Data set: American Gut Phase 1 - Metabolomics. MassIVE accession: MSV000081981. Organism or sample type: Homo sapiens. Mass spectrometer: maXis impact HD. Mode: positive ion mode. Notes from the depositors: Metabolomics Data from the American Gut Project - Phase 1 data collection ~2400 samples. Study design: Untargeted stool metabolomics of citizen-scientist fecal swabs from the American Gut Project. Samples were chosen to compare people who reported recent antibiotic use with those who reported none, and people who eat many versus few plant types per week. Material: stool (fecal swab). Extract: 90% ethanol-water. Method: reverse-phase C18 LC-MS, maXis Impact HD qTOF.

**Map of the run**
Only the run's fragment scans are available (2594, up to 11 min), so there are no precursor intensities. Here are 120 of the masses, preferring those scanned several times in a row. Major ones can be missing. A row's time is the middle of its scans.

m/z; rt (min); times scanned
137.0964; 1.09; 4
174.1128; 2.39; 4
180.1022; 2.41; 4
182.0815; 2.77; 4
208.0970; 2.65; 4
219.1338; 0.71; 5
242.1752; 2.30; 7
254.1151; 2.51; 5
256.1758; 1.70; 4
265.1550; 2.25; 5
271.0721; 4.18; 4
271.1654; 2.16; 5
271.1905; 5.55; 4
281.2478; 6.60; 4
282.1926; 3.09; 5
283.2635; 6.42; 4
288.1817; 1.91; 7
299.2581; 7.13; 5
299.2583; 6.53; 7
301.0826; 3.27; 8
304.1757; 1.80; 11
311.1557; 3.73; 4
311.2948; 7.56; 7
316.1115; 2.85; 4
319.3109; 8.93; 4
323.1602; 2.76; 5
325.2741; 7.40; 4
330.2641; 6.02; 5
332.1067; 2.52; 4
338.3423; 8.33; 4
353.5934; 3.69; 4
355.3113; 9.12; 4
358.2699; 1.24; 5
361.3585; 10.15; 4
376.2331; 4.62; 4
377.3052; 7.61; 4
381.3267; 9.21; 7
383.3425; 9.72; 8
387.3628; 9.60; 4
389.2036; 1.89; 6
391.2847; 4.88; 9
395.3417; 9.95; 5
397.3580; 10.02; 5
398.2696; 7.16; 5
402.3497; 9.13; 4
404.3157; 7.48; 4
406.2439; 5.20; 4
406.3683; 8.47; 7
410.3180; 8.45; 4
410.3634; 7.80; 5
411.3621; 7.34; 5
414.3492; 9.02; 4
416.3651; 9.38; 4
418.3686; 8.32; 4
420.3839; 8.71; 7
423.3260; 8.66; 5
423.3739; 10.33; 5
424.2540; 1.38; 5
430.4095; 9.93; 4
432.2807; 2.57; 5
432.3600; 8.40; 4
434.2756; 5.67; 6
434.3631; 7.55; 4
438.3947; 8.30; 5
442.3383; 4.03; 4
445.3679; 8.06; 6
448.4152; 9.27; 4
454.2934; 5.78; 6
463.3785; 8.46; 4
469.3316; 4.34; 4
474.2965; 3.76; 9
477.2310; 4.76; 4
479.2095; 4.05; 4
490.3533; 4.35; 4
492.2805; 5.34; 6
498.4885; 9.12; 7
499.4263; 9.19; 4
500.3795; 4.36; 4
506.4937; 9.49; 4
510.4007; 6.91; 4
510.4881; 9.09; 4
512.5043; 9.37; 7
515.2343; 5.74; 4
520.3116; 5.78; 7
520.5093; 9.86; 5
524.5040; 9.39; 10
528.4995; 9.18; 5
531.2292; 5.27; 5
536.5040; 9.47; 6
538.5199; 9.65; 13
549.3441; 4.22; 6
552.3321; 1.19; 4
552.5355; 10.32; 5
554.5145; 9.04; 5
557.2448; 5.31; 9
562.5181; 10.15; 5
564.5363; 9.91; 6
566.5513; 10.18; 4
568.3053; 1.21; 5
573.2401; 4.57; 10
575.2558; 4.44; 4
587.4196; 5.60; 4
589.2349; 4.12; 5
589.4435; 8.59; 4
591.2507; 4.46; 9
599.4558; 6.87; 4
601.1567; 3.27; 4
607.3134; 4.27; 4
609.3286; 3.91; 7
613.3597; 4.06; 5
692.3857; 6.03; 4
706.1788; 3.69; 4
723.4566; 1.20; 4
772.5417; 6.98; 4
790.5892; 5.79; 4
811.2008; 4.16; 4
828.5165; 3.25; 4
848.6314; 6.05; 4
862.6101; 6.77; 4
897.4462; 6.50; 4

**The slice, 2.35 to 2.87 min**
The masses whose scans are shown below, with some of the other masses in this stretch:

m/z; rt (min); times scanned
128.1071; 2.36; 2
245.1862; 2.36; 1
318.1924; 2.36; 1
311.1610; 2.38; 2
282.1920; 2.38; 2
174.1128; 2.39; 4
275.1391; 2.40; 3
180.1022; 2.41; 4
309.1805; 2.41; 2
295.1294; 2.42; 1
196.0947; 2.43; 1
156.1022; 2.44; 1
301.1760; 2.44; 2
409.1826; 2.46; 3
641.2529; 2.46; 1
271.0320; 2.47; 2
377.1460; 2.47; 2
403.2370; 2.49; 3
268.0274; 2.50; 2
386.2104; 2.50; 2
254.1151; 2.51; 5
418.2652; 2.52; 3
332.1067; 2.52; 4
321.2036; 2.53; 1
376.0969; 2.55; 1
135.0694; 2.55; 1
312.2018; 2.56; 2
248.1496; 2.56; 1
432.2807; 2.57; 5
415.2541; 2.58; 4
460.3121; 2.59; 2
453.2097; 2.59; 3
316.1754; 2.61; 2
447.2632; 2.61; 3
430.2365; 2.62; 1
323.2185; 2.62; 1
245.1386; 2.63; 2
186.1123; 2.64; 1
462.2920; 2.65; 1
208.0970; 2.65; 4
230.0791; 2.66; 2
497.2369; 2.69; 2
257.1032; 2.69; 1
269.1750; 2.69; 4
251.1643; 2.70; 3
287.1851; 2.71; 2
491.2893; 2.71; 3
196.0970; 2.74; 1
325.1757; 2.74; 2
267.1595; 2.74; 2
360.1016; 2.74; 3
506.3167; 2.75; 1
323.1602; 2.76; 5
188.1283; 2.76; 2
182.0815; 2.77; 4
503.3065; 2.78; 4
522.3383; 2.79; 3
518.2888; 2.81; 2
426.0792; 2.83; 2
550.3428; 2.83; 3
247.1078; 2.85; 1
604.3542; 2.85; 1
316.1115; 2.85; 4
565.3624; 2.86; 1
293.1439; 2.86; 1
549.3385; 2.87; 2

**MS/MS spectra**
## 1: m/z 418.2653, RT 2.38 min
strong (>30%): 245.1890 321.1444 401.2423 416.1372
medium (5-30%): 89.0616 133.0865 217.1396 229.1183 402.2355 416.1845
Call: By mass alone: 133.0865 C6H13O3+.

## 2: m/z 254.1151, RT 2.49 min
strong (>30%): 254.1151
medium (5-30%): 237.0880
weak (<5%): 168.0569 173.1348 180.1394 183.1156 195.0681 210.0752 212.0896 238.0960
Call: C12H11N7, seen as [M+H]+. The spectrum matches Triamterene, Nc1nc(N)c2nc(-c3ccccc3)c(N)nc2n1 (MSI level 2). Belongs to Pteridines and derivatives.
Peak assignments:
254.1151 precursor
238.0960 C12H10N6+•
237.0880 C12H9N6+ (NH3 lost)

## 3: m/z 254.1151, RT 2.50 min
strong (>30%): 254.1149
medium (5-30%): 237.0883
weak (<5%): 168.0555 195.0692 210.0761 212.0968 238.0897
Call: C12H11N7, seen as [M+H]+. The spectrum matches Triamterene, Nc1nc(N)c2nc(-c3ccccc3)c(N)nc2n1 (MSI level 2). Compound class: Organoheterocyclic compounds > Pteridines and derivatives.
Peak assignments:
254.1149 precursor
237.0883 C12H9N6+ (NH3 lost)
168.0555 C10H6N3+ (C2H6N4 lost)

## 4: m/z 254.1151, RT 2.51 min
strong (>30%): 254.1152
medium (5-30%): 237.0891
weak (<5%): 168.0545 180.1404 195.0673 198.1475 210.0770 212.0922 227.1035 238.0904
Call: Putatively Triamterene (C12H11N7, [M+H]+): c1cccc(-c2nc3c(N)nc(N)nc3nc2N)c1. Class: Organoheterocyclic compounds / Pteridines and derivatives.
Peak assignments:
254.1152 precursor
237.0891 C12H9N6+ (NH3 lost)
227.1035 C11H11N6+ (HCN lost)
210.0770 C11H8N5+ (CH4N2 lost)
195.0673 C11H7N4+ (CH5N3 lost)

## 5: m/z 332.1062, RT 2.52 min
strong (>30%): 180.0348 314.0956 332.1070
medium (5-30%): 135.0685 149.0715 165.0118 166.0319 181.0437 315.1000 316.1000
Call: C16H18N3O3S+; most likely C16H17N3O3S as [M+H]+. No structure assigned. Class: Benzimidazoles.
Peak assignments:
332.1070 precursor
314.0956 C16H16N3O2S+ (H2O lost)
181.0437 C8H9N2OS+
180.0348 C8H8N2OS+•
166.0319 C8H8NOS+
165.0118 C7H5N2OS+
149.0715 C8H9N2O+
135.0685 C8H9NO+•
Ranked candidates for C16H17N3O3S [M+H]+:
COc1ccc2nc(SCc3[nH]cc(C)c(=O)c3CO)[nH]c2c1 (in silico) (0.16)
COc1ccc2nc(S(=O)Cc3[nH]cc(C)c(=O)c3C)[nH]c2c1 (0.05)
none of these (0.79)

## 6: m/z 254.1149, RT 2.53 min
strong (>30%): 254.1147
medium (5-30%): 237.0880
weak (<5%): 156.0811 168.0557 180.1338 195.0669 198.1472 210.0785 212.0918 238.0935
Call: Triamterene, C12H11N7, [M+H]+, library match (level 2). SMILES n1c(N)c(-c2ccccc2)nc2c(N)nc(N)nc12. (Organoheterocyclic compounds > Pteridines and derivatives).
Peak assignments:
254.1147 precursor
237.0880 C12H9N6+ (NH3 lost)
210.0785 C11H8N5+ (CH4N2 lost)
195.0669 C11H7N4+ (CH5N3 lost)
168.0557 C10H6N3+ (C2H6N4 lost)

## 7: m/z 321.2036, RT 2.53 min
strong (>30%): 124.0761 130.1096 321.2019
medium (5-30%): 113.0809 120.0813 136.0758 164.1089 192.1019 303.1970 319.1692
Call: By mass alone: 120.0813 C8H10N+.

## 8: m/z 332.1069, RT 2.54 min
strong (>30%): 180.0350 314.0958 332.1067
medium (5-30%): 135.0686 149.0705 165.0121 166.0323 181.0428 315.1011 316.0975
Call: C16H18N3O3S+; most likely C16H17N3O3S as [M+H]+. No structure assigned. Class: Benzimidazoles.
Peak assignments:
332.1067 precursor
314.0958 C16H16N3O2S+ (H2O lost)
181.0428 C8H9N2OS+
180.0350 C8H8N2OS+•
166.0323 C8H8NOS+
165.0121 C7H5N2OS+
149.0705 C8H9N2O+
Ranked candidates for C16H17N3O3S [M+H]+:
COc1ccc2nc(SCc3[nH]cc(C)c(=O)c3CO)[nH]c2c1 (in silico) (0.16)
COc1ccc2nc(S(=O)Cc3[nH]cc(C)c(=O)c3C)[nH]c2c1 (0.05)
none of these (0.79)

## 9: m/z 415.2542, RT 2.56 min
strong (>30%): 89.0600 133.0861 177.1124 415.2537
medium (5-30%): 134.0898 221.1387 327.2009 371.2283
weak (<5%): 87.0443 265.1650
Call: [M+H]+ of Nonaethylene glycol (C18H38O10); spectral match. OCCOCCOCCOCCOCCOCCOCCOCCOCCO. Class: Organooxygen compounds.
Peak assignments:
415.2537 precursor
371.2283 C16H35O9+ (C2H4O lost)
327.2009 C14H31O8+ (C4H8O2 lost)
265.1650 C12H25O6+
221.1387 C10H21O5+
177.1124 C8H17O4+
133.0861 C6H13O3+
89.0600 C4H9O2+
87.0443 C4H7O2+

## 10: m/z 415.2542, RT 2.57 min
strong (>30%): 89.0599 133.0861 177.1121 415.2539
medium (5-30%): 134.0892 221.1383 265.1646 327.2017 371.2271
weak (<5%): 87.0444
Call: Level 2: Nonaethylene glycol | C18H38O10 | [M+H]+ | OCCOCCOCCOCCOCCOCCOCCOCCOCCO. Class: Organic oxygen compounds / Organooxygen compounds.
Peak assignments:
415.2539 precursor
371.2271 C16H35O9+ (C2H4O lost)
327.2017 C14H31O8+ (C4H8O2 lost)
265.1646 C12H25O6+
221.1383 C10H21O5+
177.1121 C8H17O4+
133.0861 C6H13O3+
89.0599 C4H9O2+
87.0444 C4H7O2+

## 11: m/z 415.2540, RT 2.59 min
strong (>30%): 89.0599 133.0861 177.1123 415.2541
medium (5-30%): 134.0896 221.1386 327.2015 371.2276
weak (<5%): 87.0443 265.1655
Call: [M+H]+ of Nonaethylene glycol (C18H38O10); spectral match. OCCOCCOCCOCCOCCOCCOCCOCCOCCO. Compound class: Organic oxygen compounds > Organooxygen compounds.
Peak assignments:
415.2541 precursor
371.2276 C16H35O9+ (C2H4O lost)
327.2015 C14H31O8+ (C4H8O2 lost)
265.1655 C12H25O6+
221.1386 C10H21O5+
177.1123 C8H17O4+
133.0861 C6H13O3+
89.0599 C4H9O2+
87.0443 C4H7O2+

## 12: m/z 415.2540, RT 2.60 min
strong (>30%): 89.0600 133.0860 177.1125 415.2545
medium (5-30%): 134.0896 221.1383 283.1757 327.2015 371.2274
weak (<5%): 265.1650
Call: [M+H]+, C18H38O10, OCCOCCOCCOCCOCCOCCOCCOCCOCCO, Nonaethylene glycol [level 2] Isomers are not excluded. Belongs to Organic oxygen compounds / Organooxygen compounds.
Peak assignments:
415.2545 precursor
371.2274 C16H35O9+ (C2H4O lost)
327.2015 C14H31O8+ (C4H8O2 lost)
283.1757 C12H27O7+
265.1650 C12H25O6+
221.1383 C10H21O5+
177.1125 C8H17O4+
133.0860 C6H13O3+
89.0600 C4H9O2+

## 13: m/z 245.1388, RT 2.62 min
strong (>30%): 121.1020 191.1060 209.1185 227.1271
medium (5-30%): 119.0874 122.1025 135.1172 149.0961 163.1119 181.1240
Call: C12H21O5+; most likely C12H20O5 as [M+H]+. No structure assigned.
Peak assignments:
227.1271 C12H19O4+ (H2O lost)
209.1185 C12H17O3+ (2 H2O lost)
191.1060 C12H15O2+ (3 H2O lost)
163.1119 C11H15O+
149.0961 C10H13O+
135.1172 C10H15+
121.1020 C9H13+

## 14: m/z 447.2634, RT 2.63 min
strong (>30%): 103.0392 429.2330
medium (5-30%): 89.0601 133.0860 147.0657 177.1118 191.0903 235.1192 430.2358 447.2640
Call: By mass alone: 147.0657 C6H11O4+, 133.0860 C6H13O3+, 103.0392 C4H7O3+, 89.0601 C4H9O2+.

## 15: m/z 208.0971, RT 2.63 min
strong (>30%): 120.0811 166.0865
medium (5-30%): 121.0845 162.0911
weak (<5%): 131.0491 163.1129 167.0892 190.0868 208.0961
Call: [M+H]+, C11H13NO3, OC(=O)C(Cc1ccccc1)NC(C)=O, N-acetylphenylalanine [level 2]. Belongs to Organic acids and derivatives / Carboxylic acids and derivatives.
Peak assignments:
208.0961 precursor
190.0868 C11H12NO2+ (H2O lost)
166.0865 C9H12NO2+ (C2H2O lost)
162.0911 C10H12NO+ (CH2O2 lost)
131.0491 C9H7O+ (C2H7NO2 lost)
120.0811 C8H10N+ phenylalanine immonium

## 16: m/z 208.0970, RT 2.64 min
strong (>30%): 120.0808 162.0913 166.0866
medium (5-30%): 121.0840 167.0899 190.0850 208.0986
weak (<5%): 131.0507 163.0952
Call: Putatively N-acetylphenylalanine (C11H13NO3, [M+H]+): CC(=O)NC(Cc1ccccc1)C(=O)O. Class: Organic acids and derivatives / Carboxylic acids and derivatives.
Peak assignments:
208.0986 precursor
166.0866 C9H12NO2+ (C2H2O lost)
162.0913 C10H12NO+ (CH2O2 lost)
120.0808 C8H10N+ phenylalanine immonium

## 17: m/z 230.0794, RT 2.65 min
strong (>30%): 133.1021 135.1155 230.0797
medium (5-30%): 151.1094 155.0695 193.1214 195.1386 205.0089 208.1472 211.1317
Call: Elutes with scan 15, and the two masses fit one molecule, C11H13NO3, as [M+H]+ there and [M+Na]+ here. The ion is then C11H13NNaO3+.

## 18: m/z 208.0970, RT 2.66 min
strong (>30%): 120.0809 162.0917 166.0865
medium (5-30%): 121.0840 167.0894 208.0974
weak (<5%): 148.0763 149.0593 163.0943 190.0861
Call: [M+H]+ of N-acetylphenylalanine (C11H13NO3); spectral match. CC(=O)NC(Cc1ccccc1)C(=O)O A positional isomer or stereoisomer could give the same spectrum. Belongs to Organic acids and derivatives > Carboxylic acids and derivatives.
Peak assignments:
208.0974 precursor
190.0861 C11H12NO2+ (H2O lost)
166.0865 C9H12NO2+ (C2H2O lost)
162.0917 C10H12NO+ (CH2O2 lost)
149.0593 C9H9O2+ (C2H5NO lost)
120.0809 C8H10N+ phenylalanine immonium

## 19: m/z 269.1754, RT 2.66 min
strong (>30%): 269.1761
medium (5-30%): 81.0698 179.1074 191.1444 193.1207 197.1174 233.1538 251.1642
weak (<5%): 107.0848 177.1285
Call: Neutral losses: H2O to 251.1642, 2 H2O to 233.1538. By mass alone: 81.0698 C6H9+.

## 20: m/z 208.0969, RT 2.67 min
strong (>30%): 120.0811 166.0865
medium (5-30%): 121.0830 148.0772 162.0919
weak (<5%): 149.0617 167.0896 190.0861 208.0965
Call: N-acetylphenylalanine, C11H13NO3, [M+H]+, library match (level 2). SMILES CC(=O)NC(Cc1ccccc1)C(=O)O. Compound class: Organic acids and derivatives > Carboxylic acids and derivatives.
Peak assignments:
208.0965 precursor
190.0861 C11H12NO2+ (H2O lost)
166.0865 C9H12NO2+ (C2H2O lost)
162.0919 C10H12NO+ (CH2O2 lost)
120.0811 C8H10N+ phenylalanine immonium

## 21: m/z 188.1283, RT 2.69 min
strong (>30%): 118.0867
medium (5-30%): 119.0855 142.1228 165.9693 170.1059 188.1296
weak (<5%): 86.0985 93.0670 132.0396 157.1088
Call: C9H18NO3+; most likely C9H17NO3 as [M+H]+. No structure assigned. A better scan would help confirm this.
Peak assignments:
188.1296 precursor
142.1228 C8H16NO+ (CH2O2 lost)
118.0867 C5H12NO2+ (C4H6O lost)

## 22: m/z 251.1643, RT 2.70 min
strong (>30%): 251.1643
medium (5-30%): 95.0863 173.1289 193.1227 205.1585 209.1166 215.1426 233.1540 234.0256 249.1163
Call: The ion is C15H23O3+.
Peak assignments:
251.1643 precursor
233.1540 C15H21O2+ (H2O lost)
215.1426 C15H19O+ (2 H2O lost)
209.1166 C12H17O3+ (C3H6 lost)
205.1585 C14H21O+ (CH2O2 lost)
193.1227 C12H17O2+ (C3H6O lost)
95.0863 C7H11+

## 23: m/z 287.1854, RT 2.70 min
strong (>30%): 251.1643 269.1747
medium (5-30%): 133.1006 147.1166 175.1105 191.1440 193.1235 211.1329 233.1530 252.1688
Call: C15H27O5+; most likely C15H26O5 as [M+H]+. No structure assigned.
Peak assignments:
269.1747 C15H25O4+ (H2O lost)
251.1643 C15H23O3+ (2 H2O lost)
233.1530 C15H21O2+ (3 H2O lost)
211.1329 C12H19O3+ (C3H8O2 lost)
193.1235 C12H17O2+
191.1440 C13H19O+
147.1166 C11H15+
133.1006 C10H13+

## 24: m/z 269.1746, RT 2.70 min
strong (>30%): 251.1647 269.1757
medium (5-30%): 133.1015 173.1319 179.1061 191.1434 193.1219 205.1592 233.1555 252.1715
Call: Appears at about the same time as scan 23, and the two masses fit one molecule, C15H26O5, as [M+H]+ there and [M+H-H2O]+ here. So this ion is probably C15H25O4+.
Peak assignments:
269.1757 precursor
252.1715 C15H24O3+•
251.1647 C15H23O3+ (H2O lost)
205.1592 C14H21O+ (CH2O2 + H2O lost)
193.1219 C12H17O2+ (C3H8O2 lost)
191.1434 C13H19O+ (C2H6O3 lost)
179.1061 C11H15O2+ (C4H10O2 lost)
173.1319 C13H17+
133.1015 C10H13+

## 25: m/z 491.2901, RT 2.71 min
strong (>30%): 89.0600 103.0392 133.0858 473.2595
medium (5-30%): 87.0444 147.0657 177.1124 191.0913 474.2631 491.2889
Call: By mass alone: 147.0657 C6H11O4+, 133.0858 C6H13O3+, 103.0392 C4H7O3+, 89.0600 C4H9O2+, 87.0444 C4H7O2+.

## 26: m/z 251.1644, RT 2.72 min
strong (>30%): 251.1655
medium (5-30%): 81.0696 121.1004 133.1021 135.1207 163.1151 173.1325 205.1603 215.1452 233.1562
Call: Comes out with scan 23, and the two masses fit one molecule, C15H26O5, as [M+H]+ there and [M+H-2H2O]+ here. That would make the ion C15H23O3+.

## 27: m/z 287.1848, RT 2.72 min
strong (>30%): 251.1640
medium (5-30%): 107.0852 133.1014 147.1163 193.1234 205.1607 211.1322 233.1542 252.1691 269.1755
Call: C15H27O5+; most likely C15H26O5 as [M+H]+. No structure assigned.
Peak assignments:
269.1755 C15H25O4+ (H2O lost)
251.1640 C15H23O3+ (2 H2O lost)
233.1542 C15H21O2+ (3 H2O lost)
211.1322 C12H19O3+ (C3H8O2 lost)
193.1234 C12H17O2+
147.1163 C11H15+
133.1014 C10H13+
107.0852 C8H11+

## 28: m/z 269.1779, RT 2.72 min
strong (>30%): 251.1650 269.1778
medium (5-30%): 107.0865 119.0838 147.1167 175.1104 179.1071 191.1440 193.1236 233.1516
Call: Comes out with scan 23, and together they fit one molecule, C15H26O5, as [M+H]+ there and [M+H-H2O]+ here. Going by this scan only: By mass alone: 147.1167 C11H15+.

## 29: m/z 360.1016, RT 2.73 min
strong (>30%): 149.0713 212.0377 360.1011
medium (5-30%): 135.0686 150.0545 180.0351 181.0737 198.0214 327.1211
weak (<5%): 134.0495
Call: Formula C17H17N3O4S, ion [M+H]+. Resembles Omeprazole sulfide 5-carboxylic acid (COc1ccc2[nH]c(SCc3ncc(C(=O)O)c(OC)c3C)nc2c1) but not peak for peak; possibly an isomer.
Peak assignments:
360.1011 precursor
327.1211 C17H17N3O4+•
212.0377 C9H10NO3S+
181.0737 C9H11NO3+•
180.0351 C8H8N2OS+•
150.0545 C8H8NO2+
149.0713 C8H9N2O+
135.0686 C8H9NO+•

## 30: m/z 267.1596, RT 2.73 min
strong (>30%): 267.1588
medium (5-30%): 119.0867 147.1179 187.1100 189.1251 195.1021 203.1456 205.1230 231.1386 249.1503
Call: The ion is C15H23O4+.

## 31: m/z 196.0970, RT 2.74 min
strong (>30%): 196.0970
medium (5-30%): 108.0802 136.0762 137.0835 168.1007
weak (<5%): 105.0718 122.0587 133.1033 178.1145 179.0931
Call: The ion is C10H14NO3+.
Peak assignments:
196.0970 precursor
137.0835 C8H11NO+•
136.0762 C8H10NO+ (C2H4O2 lost)
108.0802 C7H10N+ (C3H4O3 lost)

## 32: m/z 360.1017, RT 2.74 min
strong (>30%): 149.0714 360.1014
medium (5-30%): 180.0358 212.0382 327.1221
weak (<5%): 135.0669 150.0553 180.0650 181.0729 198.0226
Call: Omeprazole sulfide 5-carboxylic acid, C17H17N3O4S, [M+H]+, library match (level 2). SMILES COc1ccc2[nH]c(SCc3ncc(C(=O)O)c(OC)c3C)nc2c1.
Peak assignments:
360.1014 precursor
327.1221 C17H17N3O4+•
212.0382 C9H10NO3S+
181.0729 C9H11NO3+•
180.0650 C9H10NO3+
180.0358 C8H8N2OS+•
150.0553 C8H8NO2+
149.0714 C8H9N2O+

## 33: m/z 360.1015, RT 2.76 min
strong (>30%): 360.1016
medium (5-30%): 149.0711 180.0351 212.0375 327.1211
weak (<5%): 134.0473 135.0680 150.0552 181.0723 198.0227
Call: Level 3: C17H17N3O4S | [M+H]+ | Omeprazole sulfide 5-carboxylic acid or isomer | COc1ccc2[nH]c(SCc3ncc(C(=O)O)c(OC)c3C)nc2c1.
Peak assignments:
360.1016 precursor
327.1211 C17H17N3O4+•
212.0375 C9H10NO3S+
180.0351 C8H8N2OS+•
150.0552 C8H8NO2+
149.0711 C8H9N2O+
135.0680 C8H9NO+•
134.0473 C7H6N2O+•

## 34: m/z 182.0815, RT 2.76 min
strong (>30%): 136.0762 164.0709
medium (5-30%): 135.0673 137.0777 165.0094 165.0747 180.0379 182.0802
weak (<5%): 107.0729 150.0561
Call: C9H12NO3+; most likely C9H11NO3 as [M+H]+. No structure assigned.
Peak assignments:
182.0802 precursor
164.0709 C9H10NO2+ (H2O lost)
136.0762 C8H10NO+ (CH2O2 lost)
135.0673 C8H9NO+•

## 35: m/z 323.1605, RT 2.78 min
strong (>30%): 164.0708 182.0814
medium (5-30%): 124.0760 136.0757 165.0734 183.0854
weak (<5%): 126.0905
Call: Tentative composition C16H23N2O5+.
Peak assignments:
182.0814 C9H12NO3+
164.0708 C9H10NO2+
136.0757 C8H10NO+
124.0760 C7H10NO+

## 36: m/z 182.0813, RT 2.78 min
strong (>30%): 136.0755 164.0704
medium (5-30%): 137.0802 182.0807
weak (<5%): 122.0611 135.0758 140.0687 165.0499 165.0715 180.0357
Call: C9H12NO3+; most likely C9H11NO3 as [M+H]+. No structure assigned.
Peak assignments:
182.0807 precursor
164.0704 C9H10NO2+ (H2O lost)
136.0755 C8H10NO+ (CH2O2 lost)
Ranked candidates for C9H11NO3 [M+H]+:
Tyrosine, NC(Cc1ccc(O)cc1)C(=O)O (0.13)
none of these (0.87)

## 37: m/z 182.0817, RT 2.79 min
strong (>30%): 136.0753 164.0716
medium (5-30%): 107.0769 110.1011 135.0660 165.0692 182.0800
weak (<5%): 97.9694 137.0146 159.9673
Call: C9H12NO3+; most likely C9H11NO3 as [M+H]+. No structure assigned. A better scan would help confirm this.
Peak assignments:
182.0800 precursor
164.0716 C9H10NO2+ (H2O lost)
136.0753 C8H10NO+ (CH2O2 lost)
Ranked candidates for C9H11NO3 [M+H]+:
Tyrosine, NC(Cc1ccc(O)cc1)C(=O)O (0.12)
none of these (0.88)

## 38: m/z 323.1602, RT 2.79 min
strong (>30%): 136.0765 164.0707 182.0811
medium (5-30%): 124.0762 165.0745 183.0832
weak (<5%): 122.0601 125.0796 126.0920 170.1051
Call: Tentative composition C16H23N2O5+.
Peak assignments:
182.0811 C9H12NO3+
164.0707 C9H10NO2+
136.0765 C8H10NO+
124.0762 C7H10NO+

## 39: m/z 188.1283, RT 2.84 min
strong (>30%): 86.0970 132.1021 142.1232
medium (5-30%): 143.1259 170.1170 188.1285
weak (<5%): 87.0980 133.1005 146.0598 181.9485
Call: C9H18NO3+; most likely C9H17NO3 as [M+H]+. No structure assigned. Class: Carboxylic acids and derivatives.
Peak assignments:
188.1285 precursor
170.1170 C9H16NO2+ (H2O lost)
142.1232 C8H16NO+ (CH2O2 lost)
132.1021 C6H14NO2+ (C3H4O lost)
86.0970 C5H12N+
Ranked candidates for C9H17NO3 [M+H]+:
4-methyl-2-(propanoylamino)pentanoic acid, CCC(=O)NC(CC(C)C)C(=O)O (0.21)
none of these (0.79)

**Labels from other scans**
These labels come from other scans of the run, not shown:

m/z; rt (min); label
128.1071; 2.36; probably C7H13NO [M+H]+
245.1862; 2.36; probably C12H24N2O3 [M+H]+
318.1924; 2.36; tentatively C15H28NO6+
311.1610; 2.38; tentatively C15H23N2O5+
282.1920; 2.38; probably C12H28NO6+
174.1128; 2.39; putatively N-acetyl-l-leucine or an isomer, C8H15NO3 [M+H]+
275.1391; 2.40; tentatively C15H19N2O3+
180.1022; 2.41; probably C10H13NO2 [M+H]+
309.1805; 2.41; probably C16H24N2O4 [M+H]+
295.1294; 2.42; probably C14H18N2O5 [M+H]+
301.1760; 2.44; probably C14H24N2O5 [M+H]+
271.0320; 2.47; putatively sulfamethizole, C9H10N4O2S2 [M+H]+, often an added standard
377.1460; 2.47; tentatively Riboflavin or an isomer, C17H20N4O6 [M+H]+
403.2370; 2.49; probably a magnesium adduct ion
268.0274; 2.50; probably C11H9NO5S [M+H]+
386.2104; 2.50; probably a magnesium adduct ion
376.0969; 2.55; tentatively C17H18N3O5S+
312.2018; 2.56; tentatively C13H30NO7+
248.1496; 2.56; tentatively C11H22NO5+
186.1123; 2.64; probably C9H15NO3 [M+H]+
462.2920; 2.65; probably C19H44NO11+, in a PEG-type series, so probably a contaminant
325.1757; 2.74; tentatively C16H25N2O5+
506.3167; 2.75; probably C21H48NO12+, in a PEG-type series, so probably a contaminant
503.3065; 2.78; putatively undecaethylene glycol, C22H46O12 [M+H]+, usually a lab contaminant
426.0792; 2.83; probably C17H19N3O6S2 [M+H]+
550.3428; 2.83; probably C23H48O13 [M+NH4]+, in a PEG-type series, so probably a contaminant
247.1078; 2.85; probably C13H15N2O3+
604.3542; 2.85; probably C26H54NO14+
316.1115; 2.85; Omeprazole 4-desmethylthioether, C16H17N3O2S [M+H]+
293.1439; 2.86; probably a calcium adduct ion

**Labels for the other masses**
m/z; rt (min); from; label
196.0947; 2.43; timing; probably [M+Na]+ of the molecule that gives 174.1128 (putatively N-acetyl-l-leucine or an isomer)
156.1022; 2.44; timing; probably [M+H-H2O]+ of the molecule that gives 174.1128 (putatively N-acetyl-l-leucine or an isomer)
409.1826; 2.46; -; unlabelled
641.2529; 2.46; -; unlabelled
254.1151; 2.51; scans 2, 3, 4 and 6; putatively Triamterene, C12H11N7 [M+H]+
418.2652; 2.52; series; likely a PEG-type polymer or detergent, one of a series with steps of C2H4O
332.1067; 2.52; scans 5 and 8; probably C16H17N3O3S [M+H]+
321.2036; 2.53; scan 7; unlabelled
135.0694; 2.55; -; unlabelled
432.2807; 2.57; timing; probably [M+NH4]+ of the molecule that gives 415.2541 (putatively Nonaethylene glycol), usually a lab contaminant
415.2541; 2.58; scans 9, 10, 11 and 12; putatively Nonaethylene glycol, C18H38O10 [M+H]+, usually a lab contaminant
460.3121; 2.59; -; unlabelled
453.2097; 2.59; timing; probably [M+K]+ of the molecule that gives 415.2541 (putatively Nonaethylene glycol), usually a lab contaminant
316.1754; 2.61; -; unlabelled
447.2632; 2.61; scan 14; unlabelled
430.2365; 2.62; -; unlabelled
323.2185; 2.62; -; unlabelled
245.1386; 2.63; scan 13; probably C12H20O5 [M+H]+
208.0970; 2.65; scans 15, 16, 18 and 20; putatively N-acetylphenylalanine, C11H13NO3 [M+H]+
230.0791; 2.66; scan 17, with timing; probably [M+Na]+ of the molecule that gives 208.0970 (putatively N-acetylphenylalanine)
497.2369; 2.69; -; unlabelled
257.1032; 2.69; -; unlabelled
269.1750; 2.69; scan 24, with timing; probably [M+H-H2O]+ of the molecule that gives 287.1851 (C15H26O5)
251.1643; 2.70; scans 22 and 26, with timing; probably [M+H-2H2O]+ of the molecule that gives 287.1851 (C15H26O5)
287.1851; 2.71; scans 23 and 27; probably C15H26O5 [M+H]+
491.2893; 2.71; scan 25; unlabelled
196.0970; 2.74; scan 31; C10H14NO3+
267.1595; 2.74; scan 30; probably C15H23O4+
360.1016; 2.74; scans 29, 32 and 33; putatively Omeprazole sulfide 5-carboxylic acid, C17H17N3O4S [M+H]+
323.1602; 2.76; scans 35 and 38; tentatively C16H23N2O5+
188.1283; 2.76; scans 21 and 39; probably C9H17NO3 [M+H]+
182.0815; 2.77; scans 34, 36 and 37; probably C9H11NO3 [M+H]+
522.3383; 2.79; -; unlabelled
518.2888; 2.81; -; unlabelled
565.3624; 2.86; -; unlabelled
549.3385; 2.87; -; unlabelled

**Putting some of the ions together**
- At 2.39 min, 3 masses probably come from one molecule, putatively N-acetyl-l-leucine or an isomer (C8H15NO3): 174.1128 [M+H]+, 196.0947 [M+Na]+ and 156.1022 [M+H-H2O]+.
- At 2.58 min, 3 masses probably come from one molecule, putatively Nonaethylene glycol (C18H38O10), usually a lab contaminant: 415.2541 [M+H]+, 432.2807 [M+NH4]+ and 453.2097 [M+K]+.
- At 2.65 min, 2 masses probably come from one molecule, putatively N-acetylphenylalanine (C11H13NO3): 208.0970 [M+H]+ and 230.0791 [M+Na]+.
- At 2.71 min, 3 masses probably come from one molecule, C15H26O5: 287.1851 [M+H]+, 269.1750 [M+H-H2O]+ and 251.1643 [M+H-2H2O]+.